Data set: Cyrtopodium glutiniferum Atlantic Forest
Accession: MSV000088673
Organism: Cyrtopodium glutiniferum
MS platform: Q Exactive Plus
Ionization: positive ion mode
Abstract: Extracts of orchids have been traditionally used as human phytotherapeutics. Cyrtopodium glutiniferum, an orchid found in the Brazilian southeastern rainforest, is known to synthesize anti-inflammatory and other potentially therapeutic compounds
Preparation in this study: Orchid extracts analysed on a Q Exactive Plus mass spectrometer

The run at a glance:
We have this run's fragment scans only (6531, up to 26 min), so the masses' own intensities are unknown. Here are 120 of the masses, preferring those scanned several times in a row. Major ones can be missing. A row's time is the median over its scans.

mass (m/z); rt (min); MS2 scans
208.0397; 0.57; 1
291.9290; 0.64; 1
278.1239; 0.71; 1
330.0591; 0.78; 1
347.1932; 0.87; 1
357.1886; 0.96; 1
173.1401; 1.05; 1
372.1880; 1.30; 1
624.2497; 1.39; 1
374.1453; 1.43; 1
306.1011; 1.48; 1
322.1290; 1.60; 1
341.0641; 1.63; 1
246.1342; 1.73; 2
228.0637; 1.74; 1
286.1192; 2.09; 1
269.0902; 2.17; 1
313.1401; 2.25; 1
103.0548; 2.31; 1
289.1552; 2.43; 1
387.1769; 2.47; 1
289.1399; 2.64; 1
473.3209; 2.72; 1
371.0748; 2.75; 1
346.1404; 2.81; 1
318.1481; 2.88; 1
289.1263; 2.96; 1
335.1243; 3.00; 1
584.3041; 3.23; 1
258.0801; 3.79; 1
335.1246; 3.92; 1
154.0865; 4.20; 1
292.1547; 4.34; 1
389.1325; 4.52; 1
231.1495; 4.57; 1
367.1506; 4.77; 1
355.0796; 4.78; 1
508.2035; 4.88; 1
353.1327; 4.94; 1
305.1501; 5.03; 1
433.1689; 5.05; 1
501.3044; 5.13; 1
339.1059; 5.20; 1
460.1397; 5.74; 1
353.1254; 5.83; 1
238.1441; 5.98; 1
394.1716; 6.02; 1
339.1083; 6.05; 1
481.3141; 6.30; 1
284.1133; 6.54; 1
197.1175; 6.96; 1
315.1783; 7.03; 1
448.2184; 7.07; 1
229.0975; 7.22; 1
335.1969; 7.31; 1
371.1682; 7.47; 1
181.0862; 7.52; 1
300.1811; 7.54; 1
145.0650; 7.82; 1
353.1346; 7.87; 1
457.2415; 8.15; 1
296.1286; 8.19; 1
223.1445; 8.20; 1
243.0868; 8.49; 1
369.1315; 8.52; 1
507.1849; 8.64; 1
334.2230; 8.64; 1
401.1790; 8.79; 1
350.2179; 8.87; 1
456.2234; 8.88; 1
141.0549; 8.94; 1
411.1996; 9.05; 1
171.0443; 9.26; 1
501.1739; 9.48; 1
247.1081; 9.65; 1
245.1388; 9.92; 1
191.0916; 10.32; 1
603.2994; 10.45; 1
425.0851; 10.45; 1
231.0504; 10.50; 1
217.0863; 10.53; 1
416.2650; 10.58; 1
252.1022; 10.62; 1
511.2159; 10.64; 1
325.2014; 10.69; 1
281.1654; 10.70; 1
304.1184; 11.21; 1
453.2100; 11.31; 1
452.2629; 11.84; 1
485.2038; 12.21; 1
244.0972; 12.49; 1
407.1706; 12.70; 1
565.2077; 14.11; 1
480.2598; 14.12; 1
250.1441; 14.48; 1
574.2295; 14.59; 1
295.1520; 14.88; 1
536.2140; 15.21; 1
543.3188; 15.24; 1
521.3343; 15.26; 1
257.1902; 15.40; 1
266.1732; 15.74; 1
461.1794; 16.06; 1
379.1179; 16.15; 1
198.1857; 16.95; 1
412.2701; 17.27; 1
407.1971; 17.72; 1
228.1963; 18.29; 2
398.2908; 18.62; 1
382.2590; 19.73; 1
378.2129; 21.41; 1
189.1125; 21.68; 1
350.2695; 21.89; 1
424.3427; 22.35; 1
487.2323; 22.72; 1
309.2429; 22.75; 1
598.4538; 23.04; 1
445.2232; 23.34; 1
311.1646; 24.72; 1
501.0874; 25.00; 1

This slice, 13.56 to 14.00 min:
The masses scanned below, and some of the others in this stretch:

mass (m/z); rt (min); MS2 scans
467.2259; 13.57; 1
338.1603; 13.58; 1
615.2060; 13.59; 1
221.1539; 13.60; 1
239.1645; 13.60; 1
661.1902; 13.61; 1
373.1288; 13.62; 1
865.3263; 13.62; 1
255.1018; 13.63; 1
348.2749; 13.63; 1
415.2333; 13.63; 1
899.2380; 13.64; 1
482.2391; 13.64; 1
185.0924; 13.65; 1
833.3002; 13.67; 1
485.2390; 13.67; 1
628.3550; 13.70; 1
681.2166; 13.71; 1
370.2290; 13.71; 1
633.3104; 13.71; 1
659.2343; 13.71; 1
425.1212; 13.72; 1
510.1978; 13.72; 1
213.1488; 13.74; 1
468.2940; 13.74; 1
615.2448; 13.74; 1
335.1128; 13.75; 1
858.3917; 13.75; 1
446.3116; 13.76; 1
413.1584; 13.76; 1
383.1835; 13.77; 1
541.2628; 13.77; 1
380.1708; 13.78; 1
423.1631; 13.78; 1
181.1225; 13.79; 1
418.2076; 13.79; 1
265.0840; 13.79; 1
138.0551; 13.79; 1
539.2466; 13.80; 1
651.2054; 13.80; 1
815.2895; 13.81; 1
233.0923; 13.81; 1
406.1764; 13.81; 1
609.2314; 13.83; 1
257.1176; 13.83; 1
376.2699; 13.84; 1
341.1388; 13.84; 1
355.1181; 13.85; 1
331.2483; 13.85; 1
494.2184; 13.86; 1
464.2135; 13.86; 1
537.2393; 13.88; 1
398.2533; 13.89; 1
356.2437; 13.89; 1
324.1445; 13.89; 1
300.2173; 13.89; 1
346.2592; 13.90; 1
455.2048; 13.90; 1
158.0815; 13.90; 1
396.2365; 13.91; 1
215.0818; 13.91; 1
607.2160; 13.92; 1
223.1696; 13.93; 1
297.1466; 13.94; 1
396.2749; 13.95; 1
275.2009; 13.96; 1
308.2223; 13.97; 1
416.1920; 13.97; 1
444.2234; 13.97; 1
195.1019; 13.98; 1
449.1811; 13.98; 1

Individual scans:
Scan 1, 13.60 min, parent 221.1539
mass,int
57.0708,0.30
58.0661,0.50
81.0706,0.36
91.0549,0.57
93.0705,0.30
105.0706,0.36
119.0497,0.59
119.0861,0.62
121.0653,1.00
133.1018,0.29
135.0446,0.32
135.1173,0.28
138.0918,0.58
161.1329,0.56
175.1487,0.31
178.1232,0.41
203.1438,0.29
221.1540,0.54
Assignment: Composition C14H21O2+; not identified further.
Assigned peaks:
  57.0708 C4H9+
  81.0706 C6H9+
  91.0549 C7H7+
  93.0705 C7H9+
  105.0706 C8H9+
  119.0497 C8H7O+
  119.0861 C9H11+
  121.0653 C8H9O+
  133.1018 C10H13+ loss of C4H8O2
  135.0446 C8H7O2+ loss of C6H14
  135.1173 C10H15+ loss of C4H6O2
  161.1329 C12H17+ loss of C2H4O2
  175.1487 C13H19+ loss of CH2O2
  203.1438 C14H19O+ loss of H2O
  221.1540 C14H21O2+ precursor

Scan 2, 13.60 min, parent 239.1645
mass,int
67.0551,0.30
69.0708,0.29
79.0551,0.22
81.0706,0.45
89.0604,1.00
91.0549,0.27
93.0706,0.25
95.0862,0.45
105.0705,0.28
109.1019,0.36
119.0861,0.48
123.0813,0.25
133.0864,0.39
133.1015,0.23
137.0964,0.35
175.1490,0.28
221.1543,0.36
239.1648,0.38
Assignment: Composition C14H23O3+; not identified further.
Assigned peaks:
  67.0551 C5H7+
  69.0708 C5H9+
  79.0551 C6H7+
  81.0706 C6H9+
  91.0549 C7H7+
  93.0706 C7H9+
  95.0862 C7H11+
  105.0705 C8H9+
  109.1019 C8H13+
  119.0861 C9H11+
  123.0813 C8H11O+
  133.1015 C10H13+
  137.0964 C9H13O+
  175.1490 C13H19+ loss of CH2O2 + H2O
  221.1543 C14H21O2+ loss of H2O
  239.1648 C14H23O3+ precursor

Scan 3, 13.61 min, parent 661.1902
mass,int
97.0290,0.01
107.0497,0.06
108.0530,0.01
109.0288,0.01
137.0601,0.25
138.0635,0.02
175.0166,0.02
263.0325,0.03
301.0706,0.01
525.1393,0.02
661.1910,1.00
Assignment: Tentative formulas, best first: C33H34NaO13+, score 0.64. The first would be C33H34O13 as [M+Na]+. If C33H34NaO13+: fragment formulas: 525.1393 C25H26NaO11+, 263.0325 C14H8NaO4+, 137.0601 C8H9O2+, 107.0497 C7H7O+. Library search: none.

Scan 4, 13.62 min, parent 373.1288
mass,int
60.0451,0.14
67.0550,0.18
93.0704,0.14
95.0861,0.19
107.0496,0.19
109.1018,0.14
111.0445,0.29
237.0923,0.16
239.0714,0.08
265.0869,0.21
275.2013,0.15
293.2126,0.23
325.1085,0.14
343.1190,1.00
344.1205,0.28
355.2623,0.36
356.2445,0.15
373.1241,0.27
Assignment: Best ion formula, uncertain: C20H21O7+. This scan alone may not settle the call.
Assigned peaks:
  67.0550 C5H7+
  93.0704 C7H9+
  95.0861 C7H11+
  107.0496 C7H7O+
  109.1018 C8H13+
  111.0445 C6H7O2+
  237.0923 C16H13O2+
  239.0714 C15H11O3+
  265.0869 C17H13O3+
  325.1085 C19H17O5+ loss of CH4O2
  343.1190 C19H19O6+ loss of CH2O

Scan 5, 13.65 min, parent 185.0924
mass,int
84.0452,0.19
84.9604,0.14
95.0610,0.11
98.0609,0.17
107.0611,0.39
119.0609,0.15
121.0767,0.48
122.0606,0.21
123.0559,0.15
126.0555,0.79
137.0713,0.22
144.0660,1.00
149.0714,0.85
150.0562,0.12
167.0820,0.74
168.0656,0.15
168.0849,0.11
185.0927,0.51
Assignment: Composition C8H13N2O3+; not identified further.
Assigned peaks:
  84.0452 C4H6NO+
  95.0610 C5H7N2+ loss of C3H6O3
  98.0609 C5H8NO+ loss of C3H5NO2
  107.0611 C6H7N2+ loss of C2H6O3
  119.0609 C7H7N2+
  121.0767 C7H9N2+ loss of CH2O2 + H2O
  122.0606 C7H8NO+ loss of CH5NO2
  123.0559 C6H7N2O+ loss of C2H6O2
  126.0555 C6H8NO2+ loss of C2H5NO
  137.0713 C7H9N2O+ loss of CH4O2
  144.0660 C6H10NO3+ loss of C2H3N
  149.0714 C8H9N2O+ loss of 2 H2O
  150.0562 C8H8NO2+ loss of H2O + NH3
  167.0820 C8H11N2O2+ loss of H2O
  168.0656 C8H10NO3+ loss of NH3
  185.0927 C8H13N2O3+ precursor

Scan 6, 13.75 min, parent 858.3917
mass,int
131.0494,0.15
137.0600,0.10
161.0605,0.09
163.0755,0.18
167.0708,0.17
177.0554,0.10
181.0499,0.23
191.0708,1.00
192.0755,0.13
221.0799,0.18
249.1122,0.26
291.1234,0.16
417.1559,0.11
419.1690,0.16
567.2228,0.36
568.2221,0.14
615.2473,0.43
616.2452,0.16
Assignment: Fragments with one fitting formula: 131.0494 C9H7O+. No formula scored well. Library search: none.

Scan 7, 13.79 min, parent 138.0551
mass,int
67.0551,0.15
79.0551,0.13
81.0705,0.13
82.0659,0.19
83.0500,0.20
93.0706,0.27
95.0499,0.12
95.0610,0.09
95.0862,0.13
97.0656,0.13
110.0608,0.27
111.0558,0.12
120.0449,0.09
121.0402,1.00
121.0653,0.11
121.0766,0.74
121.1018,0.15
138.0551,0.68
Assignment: Best ion formula, uncertain: C7H8NO2+. Much of the strong signal is not assigned to this ion.

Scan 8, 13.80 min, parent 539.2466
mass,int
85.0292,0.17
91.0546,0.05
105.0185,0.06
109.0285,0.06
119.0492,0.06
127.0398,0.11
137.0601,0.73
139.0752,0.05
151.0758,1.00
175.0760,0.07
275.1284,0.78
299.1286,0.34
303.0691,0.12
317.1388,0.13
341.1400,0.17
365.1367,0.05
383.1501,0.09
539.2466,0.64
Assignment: Ion C25H40NaO11+, likely [M+Na]+ of C25H40O11; structure open. This scan alone may not settle the call.
Assigned peaks:
  85.0292 C4H5O2+
  91.0546 C7H7+
  105.0185 C3H5O4+
  109.0285 C6H5O2+
  119.0492 C8H7O+
  127.0398 C6H7O3+
  137.0601 C8H9O2+
  139.0752 C8H11O2+
  151.0758 C9H11O2+
  175.0760 C11H11O2+
  275.1284 C16H19O4+
  383.1501 C22H23O6+
  539.2466 C25H40NaO11+ precursor

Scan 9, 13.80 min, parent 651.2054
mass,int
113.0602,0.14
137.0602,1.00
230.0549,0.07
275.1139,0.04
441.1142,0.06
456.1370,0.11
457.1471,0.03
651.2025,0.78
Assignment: Fragments with one fitting formula: 113.0602 C6H9O2+. Tentative formulas, best first: C29H35N2O15+, score 0.12. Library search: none.

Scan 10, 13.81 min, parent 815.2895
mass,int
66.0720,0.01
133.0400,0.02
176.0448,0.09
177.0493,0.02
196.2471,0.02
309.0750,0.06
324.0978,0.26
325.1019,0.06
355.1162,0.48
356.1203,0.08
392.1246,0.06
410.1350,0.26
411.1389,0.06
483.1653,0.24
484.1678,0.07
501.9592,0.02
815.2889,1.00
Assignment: Best ion formula, uncertain: C42H48NaO15+.
Assigned peaks:
  176.0448 C8H9NaO3+•
  309.0750 C16H14NaO5+
  324.0978 C17H17NaO5+•
  355.1162 C18H20NaO6+
  392.1246 C21H21NaO6+•
  410.1350 C21H23NaO7+•
  483.1653 C24H28NaO9+
  815.2889 C42H48NaO15+ precursor

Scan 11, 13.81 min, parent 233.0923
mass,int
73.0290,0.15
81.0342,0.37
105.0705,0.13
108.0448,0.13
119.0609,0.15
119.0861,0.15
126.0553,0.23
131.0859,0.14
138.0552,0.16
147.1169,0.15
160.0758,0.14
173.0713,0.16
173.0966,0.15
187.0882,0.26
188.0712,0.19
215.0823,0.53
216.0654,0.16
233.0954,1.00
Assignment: Losses from the precursor: NH3 to 216.0654, H2O to 215.0823, CH3NO to 188.0712, CH2O2 to 187.0882. Fragments with one fitting formula: 138.0552 C7H8NO2+, 131.0859 C10H11+, 126.0553 C6H8NO2+, 119.0861 C9H11+, 119.0609 C7H7N2+, 108.0448 C6H6NO+, 105.0705 C8H9+, 81.0342 C5H5O+, 73.0290 C3H5O2+. No formula scored well. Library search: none.

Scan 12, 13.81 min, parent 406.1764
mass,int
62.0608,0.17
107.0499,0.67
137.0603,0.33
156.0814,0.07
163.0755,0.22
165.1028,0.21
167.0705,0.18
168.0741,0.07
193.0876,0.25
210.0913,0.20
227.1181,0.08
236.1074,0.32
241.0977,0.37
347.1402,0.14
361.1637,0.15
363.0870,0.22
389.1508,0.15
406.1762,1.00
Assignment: Ion C23H24N3O4+, likely [M+H]+ of C23H23N3O4; structure open.
Assigned peaks:
  62.0608 C2H8NO+
  107.0499 C7H7O+
  137.0603 C8H9O2+
  156.0814 C11H10N+
  163.0755 C10H11O2+
  165.1028 C9H13N2O+
  167.0705 C9H11O3+
  193.0876 C11H13O3+
  227.1181 C14H15N2O+
  236.1074 C16H14NO+
  241.0977 C14H13N2O2+
  347.1402 C21H19N2O3+ loss of C2H5NO
  389.1508 C23H21N2O4+ loss of NH3
  406.1762 C23H24N3O4+ precursor

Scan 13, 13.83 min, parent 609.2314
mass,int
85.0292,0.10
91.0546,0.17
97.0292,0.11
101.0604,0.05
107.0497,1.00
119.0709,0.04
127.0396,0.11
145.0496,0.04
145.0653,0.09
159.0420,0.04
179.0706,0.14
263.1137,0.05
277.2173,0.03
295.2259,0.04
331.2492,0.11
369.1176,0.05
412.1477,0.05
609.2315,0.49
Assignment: Best ion formula, uncertain: C31H38NaO11+.
Assigned peaks:
  85.0292 C4H5O2+
  91.0546 C7H7+
  97.0292 C5H5O2+
  101.0604 C5H9O2+
  107.0497 C7H7O+
  127.0396 C6H7O3+
  145.0496 C6H9O4+
  145.0653 C10H9O+
  159.0420 C8H8NaO2+
  179.0706 C10H11O3+
  263.1137 C11H19O7+
  369.1176 C15H22NaO9+
  609.2315 C31H38NaO11+ precursor

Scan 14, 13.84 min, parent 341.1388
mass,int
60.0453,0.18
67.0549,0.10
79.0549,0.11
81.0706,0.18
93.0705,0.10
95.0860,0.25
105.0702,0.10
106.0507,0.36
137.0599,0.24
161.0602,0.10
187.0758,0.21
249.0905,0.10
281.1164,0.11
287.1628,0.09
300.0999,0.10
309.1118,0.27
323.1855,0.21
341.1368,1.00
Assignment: Fragments with one fitting formula: 106.0507 C3H8NO3+, 105.0702 C8H9+, 95.0860 C7H11+, 93.0705 C7H9+, 81.0706 C6H9+, 79.0549 C6H7+, 67.0549 C5H7+. No formula scored well. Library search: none.

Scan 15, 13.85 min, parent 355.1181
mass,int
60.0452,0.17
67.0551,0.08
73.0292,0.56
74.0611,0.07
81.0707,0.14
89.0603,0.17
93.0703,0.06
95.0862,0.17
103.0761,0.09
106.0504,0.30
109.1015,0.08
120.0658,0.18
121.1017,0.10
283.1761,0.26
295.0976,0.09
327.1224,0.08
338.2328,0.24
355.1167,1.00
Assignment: Losses from the precursor: C2H4O2 to 295.0976. Fragments with one fitting formula: 121.1017 C9H13+, 120.0658 C4H10NO3+, 109.1015 C8H13+, 106.0504 C3H8NO3+, 103.0761 C5H11O2+, 95.0862 C7H11+, 93.0703 C7H9+, 89.0603 C4H9O2+, 81.0707 C6H9+, 73.0292 C3H5O2+, 60.0452 C2H6NO+. No formula scored well. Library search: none.

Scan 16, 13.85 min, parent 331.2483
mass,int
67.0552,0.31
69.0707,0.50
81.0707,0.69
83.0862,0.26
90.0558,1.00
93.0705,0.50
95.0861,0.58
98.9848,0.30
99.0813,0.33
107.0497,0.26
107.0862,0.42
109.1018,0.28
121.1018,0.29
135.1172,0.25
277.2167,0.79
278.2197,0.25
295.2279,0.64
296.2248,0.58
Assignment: Best ion formula, uncertain: C18H35O5+.
Assigned peaks:
  67.0552 C5H7+
  69.0707 C5H9+
  81.0707 C6H9+
  83.0862 C6H11+
  93.0705 C7H9+
  95.0861 C7H11+
  99.0813 C6H11O+
  107.0497 C7H7O+
  107.0862 C8H11+
  109.1018 C8H13+
  121.1018 C9H13+
  135.1172 C10H15+
  277.2167 C18H29O2+ loss of 3 H2O
  295.2279 C18H31O3+ loss of 2 H2O

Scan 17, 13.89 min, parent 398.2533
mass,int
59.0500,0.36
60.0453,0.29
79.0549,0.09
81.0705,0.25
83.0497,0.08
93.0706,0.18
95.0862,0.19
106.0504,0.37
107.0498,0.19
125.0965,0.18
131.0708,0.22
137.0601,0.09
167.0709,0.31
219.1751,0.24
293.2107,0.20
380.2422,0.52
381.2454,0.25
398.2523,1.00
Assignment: Fragments with one fitting formula: 131.0708 C6H11O3+, 125.0965 C8H13O+, 107.0498 C7H7O+, 106.0504 C3H8NO3+, 95.0862 C7H11+, 93.0706 C7H9+, 83.0497 C5H7O+, 81.0705 C6H9+, 79.0549 C6H7+. No formula scored well. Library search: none.

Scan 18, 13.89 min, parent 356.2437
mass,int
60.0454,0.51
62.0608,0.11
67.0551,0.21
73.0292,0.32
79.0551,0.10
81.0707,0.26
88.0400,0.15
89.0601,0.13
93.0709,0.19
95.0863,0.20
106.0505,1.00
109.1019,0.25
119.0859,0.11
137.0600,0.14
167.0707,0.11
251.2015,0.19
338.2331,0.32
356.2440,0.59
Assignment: Ion C19H34NO5+, likely [M+H]+ of C19H33NO5; structure open. Class: Carboxylic acids and derivatives.
Assigned peaks:
  60.0454 C2H6NO+
  62.0608 C2H8NO+
  67.0551 C5H7+
  73.0292 C3H5O2+
  79.0551 C6H7+
  81.0707 C6H9+
  88.0400 C3H6NO2+
  93.0709 C7H9+
  95.0863 C7H11+
  106.0505 C3H8NO3+
  109.1019 C8H13+
  119.0859 C9H11+
  137.0600 C8H9O2+
  167.0707 C9H11O3+
  251.2015 C16H27O2+
  356.2440 C19H34NO5+ precursor

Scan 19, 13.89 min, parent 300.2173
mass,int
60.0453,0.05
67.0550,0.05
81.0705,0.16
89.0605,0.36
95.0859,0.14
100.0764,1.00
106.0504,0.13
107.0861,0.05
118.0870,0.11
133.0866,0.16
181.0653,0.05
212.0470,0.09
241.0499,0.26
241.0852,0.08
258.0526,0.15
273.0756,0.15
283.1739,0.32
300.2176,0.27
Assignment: Tentatively the lipid FA 13:1 amide of serine (C16H29NO4, [M+H]+).
Assigned peaks:
  60.0453 C2H6NO+
  67.0550 C5H7+
  81.0705 C6H9+
  95.0859 C7H11+
  100.0764 C5H10NO+
  106.0504 C3H8NO3+
  107.0861 C8H11+
  118.0870 C5H12NO2+
  300.2176 C16H30NO4+ precursor

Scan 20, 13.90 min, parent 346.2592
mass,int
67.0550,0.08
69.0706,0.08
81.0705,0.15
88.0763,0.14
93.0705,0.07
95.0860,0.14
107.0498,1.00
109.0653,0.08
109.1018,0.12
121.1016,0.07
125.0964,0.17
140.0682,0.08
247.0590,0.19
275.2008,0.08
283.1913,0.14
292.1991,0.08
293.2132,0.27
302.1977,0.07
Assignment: Composition C18H36NO5+; not identified further.
Assigned peaks:
  67.0550 C5H7+
  69.0706 C5H9+
  81.0705 C6H9+
  88.0763 C4H10NO+
  93.0705 C7H9+
  95.0860 C7H11+
  107.0498 C7H7O+
  109.0653 C7H9O+
  109.1018 C8H13+
  121.1016 C9H13+
  125.0964 C8H13O+
  283.1913 C16H27O4+
  293.2132 C18H29O3+ loss of 2 H2O + NH3
  302.1977 C15H28NO5+ loss of C3H8

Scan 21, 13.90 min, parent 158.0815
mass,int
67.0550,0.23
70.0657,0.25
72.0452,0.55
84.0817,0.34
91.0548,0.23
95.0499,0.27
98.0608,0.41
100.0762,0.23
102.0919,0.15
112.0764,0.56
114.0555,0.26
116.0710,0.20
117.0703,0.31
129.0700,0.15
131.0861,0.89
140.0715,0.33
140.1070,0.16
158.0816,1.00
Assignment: Ion C7H12NO3+, likely [M+H]+ of C7H11NO3; structure open.
Assigned peaks:
  67.0550 C5H7+ loss of C2H5NO3
  70.0657 C4H8N+ loss of C3H4O3
  72.0452 C3H6NO+ loss of C4H6O2
  84.0817 C5H10N+ loss of C2H2O3
  95.0499 C6H7O+ loss of CH5NO2
  98.0608 C5H8NO+ loss of C2H4O2
  100.0762 C5H10NO+ loss of C2H2O2
  102.0919 C5H12NO+ loss of C2O2
  112.0764 C6H10NO+ loss of CH2O2
  114.0555 C5H8NO2+ loss of C2H4O
  116.0710 C5H10NO2+ loss of C2H2O
  140.0715 C7H10NO2+ loss of H2O
  158.0816 C7H12NO3+ precursor

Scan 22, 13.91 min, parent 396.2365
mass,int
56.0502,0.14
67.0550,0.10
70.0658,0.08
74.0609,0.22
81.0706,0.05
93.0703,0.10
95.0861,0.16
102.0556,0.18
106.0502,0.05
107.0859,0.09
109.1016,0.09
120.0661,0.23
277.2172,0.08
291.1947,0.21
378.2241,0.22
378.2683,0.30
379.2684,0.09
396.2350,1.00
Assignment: Fragments with one fitting formula: 120.0661 C4H10NO3+, 109.1016 C8H13+, 107.0859 C8H11+, 106.0502 C3H8NO3+, 102.0556 C4H8NO2+, 95.0861 C7H11+, 93.0703 C7H9+, 81.0706 C6H9+, 74.0609 C3H8NO+, 70.0658 C4H8N+, 67.0550 C5H7+, 56.0502 C3H6N+. No formula scored well. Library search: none.

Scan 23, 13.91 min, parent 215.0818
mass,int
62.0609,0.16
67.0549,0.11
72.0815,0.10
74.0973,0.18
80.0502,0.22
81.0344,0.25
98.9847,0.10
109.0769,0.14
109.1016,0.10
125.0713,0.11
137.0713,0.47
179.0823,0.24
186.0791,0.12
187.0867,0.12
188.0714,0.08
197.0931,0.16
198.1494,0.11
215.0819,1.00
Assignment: Composition C12H11N2O2+; not identified further.

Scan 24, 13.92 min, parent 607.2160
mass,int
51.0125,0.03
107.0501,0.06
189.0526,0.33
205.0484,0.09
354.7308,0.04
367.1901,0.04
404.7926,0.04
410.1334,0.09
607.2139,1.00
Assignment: Fragments with one fitting formula: 107.0501 C7H7O+. No formula scored well. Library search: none.

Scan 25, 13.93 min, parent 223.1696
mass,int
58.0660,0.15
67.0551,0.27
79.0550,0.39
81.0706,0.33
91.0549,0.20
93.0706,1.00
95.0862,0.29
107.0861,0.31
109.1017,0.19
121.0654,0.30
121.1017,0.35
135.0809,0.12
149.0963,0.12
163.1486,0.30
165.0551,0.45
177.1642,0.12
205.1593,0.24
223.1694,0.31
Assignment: Composition C14H23O2+; not identified further.
Assigned peaks:
  67.0551 C5H7+
  79.0550 C6H7+
  81.0706 C6H9+
  91.0549 C7H7+
  93.0706 C7H9+
  95.0862 C7H11+
  107.0861 C8H11+
  109.1017 C8H13+
  121.0654 C8H9O+
  121.1017 C9H13+
  135.0809 C9H11O+ loss of C5H12O
  149.0963 C10H13O+ loss of C4H10O
  163.1486 C12H19+ loss of C2H4O2
  177.1642 C13H21+ loss of CH2O2
  205.1593 C14H21O+ loss of H2O
  223.1694 C14H23O2+ precursor

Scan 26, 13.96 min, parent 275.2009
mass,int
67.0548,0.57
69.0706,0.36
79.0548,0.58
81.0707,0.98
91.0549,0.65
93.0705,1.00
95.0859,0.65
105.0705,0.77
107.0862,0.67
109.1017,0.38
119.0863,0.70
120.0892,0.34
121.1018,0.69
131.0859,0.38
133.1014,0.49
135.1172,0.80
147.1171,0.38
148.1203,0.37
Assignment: Composition C18H27O2+; not identified further. Class: Fatty Acyls.
Assigned peaks:
  67.0548 C5H7+
  69.0706 C5H9+
  79.0548 C6H7+
  81.0707 C6H9+
  91.0549 C7H7+
  93.0705 C7H9+
  95.0859 C7H11+
  105.0705 C8H9+
  107.0862 C8H11+
  109.1017 C8H13+
  119.0863 C9H11+
  121.1018 C9H13+
  131.0859 C10H11+
  133.1014 C10H13+
  135.1172 C10H15+
  147.1171 C11H15+

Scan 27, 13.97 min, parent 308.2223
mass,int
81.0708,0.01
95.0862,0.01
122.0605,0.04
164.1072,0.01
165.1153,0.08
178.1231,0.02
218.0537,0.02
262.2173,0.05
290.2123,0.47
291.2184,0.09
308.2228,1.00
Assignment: Composition C18H30NO3+; not identified further. May be an in-source fragment.
Assigned peaks:
  122.0605 C7H8NO+
  165.1153 C10H15NO+•
  178.1231 C11H16NO+
  262.2173 C17H28NO+ loss of CH2O2
  290.2123 C18H28NO2+ loss of H2O
  308.2228 C18H30NO3+ precursor

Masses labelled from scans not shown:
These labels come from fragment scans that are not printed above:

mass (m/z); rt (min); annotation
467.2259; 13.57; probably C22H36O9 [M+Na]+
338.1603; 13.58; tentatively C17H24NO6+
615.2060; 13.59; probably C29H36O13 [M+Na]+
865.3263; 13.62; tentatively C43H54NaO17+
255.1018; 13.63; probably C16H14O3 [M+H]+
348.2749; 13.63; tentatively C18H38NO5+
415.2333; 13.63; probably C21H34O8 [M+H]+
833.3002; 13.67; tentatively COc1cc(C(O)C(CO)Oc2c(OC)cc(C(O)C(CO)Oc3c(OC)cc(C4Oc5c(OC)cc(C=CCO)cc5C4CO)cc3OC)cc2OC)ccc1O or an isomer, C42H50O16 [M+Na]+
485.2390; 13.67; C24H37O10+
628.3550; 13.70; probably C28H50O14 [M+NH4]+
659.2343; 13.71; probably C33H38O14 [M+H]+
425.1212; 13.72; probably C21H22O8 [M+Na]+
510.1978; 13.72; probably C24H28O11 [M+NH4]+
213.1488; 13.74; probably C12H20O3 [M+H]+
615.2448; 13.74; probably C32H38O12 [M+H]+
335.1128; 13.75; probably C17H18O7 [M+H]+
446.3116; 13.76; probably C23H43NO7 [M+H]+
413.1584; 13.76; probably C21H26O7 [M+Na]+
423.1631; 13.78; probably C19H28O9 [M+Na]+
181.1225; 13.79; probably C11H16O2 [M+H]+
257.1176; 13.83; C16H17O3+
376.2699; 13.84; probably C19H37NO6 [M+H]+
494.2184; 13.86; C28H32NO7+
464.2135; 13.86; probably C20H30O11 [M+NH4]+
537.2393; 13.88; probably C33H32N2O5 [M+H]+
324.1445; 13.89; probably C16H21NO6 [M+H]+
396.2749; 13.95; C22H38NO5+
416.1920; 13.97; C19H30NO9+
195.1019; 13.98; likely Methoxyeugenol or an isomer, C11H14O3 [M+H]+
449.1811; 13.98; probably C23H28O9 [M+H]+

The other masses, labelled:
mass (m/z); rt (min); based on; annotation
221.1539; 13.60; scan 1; C14H21O2+
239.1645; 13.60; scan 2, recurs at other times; C14H23O3+ (perhaps background, or a peak's tail)
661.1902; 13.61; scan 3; no label
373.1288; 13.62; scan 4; tentatively C20H21O7+
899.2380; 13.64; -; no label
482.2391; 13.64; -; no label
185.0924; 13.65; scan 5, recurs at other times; C8H13N2O3+ (perhaps background, or a peak's tail)
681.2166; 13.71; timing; probably [M+Na]+ of the molecule that gives 659.2343 (C33H38O14)
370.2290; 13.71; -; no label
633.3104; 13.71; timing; probably [M+Na]+ of the molecule that gives 628.3550 (C28H50O14)
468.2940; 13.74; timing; probably [M+Na]+ of the molecule that gives 446.3116 (C23H43NO7)
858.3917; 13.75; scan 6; no label
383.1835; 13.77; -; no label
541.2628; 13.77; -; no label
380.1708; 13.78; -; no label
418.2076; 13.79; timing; probably [M+NH4]+ of the molecule that gives 423.1631 (C19H28O9)
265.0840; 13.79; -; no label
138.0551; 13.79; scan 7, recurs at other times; tentatively C7H8NO2+ (the spectrum may be mixed) (perhaps background, or a peak's tail)
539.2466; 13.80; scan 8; probably C25H40O11 [M+Na]+
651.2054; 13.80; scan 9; no label
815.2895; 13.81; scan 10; tentatively C42H48NaO15+
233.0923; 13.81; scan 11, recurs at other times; no label (perhaps background, or a peak's tail)
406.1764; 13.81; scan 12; probably C23H23N3O4 [M+H]+
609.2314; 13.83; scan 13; tentatively C31H38NaO11+
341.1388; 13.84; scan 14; no label
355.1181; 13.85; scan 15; no label
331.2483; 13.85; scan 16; tentatively C18H35O5+
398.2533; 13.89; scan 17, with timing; probably [M+Na]+ of the molecule that gives 376.2699 (C19H37NO6)
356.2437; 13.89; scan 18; probably C19H33NO5 [M+H]+
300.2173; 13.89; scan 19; tentatively FA 13:1 amide of serine, C16H29NO4 [M+H]+
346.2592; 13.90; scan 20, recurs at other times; C18H36NO5+ (perhaps background, or a peak's tail)
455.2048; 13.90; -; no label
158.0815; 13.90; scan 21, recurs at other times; probably C7H11NO3 [M+H]+ (perhaps background, or a peak's tail)
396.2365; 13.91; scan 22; no label
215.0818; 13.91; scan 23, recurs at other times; probably C12H11N2O2+ (perhaps background, or a peak's tail)
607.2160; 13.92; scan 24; no label
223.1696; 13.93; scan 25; C14H23O2+
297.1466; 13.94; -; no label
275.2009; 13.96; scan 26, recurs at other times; C18H27O2+ (perhaps background, or a peak's tail)
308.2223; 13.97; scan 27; C18H30NO3+
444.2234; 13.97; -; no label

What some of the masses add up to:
- At 13.70 min, 2 masses probably come from one molecule, C28H50O14: 628.3550 [M+NH4]+ and 633.3104 [M+Na]+.
- At 13.71 min, 2 masses probably come from one molecule, C33H38O14: 659.2343 [M+H]+ and 681.2166 [M+Na]+.
- At 13.76 min, 2 masses probably come from one molecule, C23H43NO7: 446.3116 [M+H]+ and 468.2940 [M+Na]+.
- At 13.78 min, 2 masses probably come from one molecule, C19H28O9: 423.1631 [M+Na]+ and 418.2076 [M+NH4]+.
- At 13.84 min, 2 masses probably come from one molecule, C19H37NO6: 376.2699 [M+H]+ and 398.2533 [M+Na]+.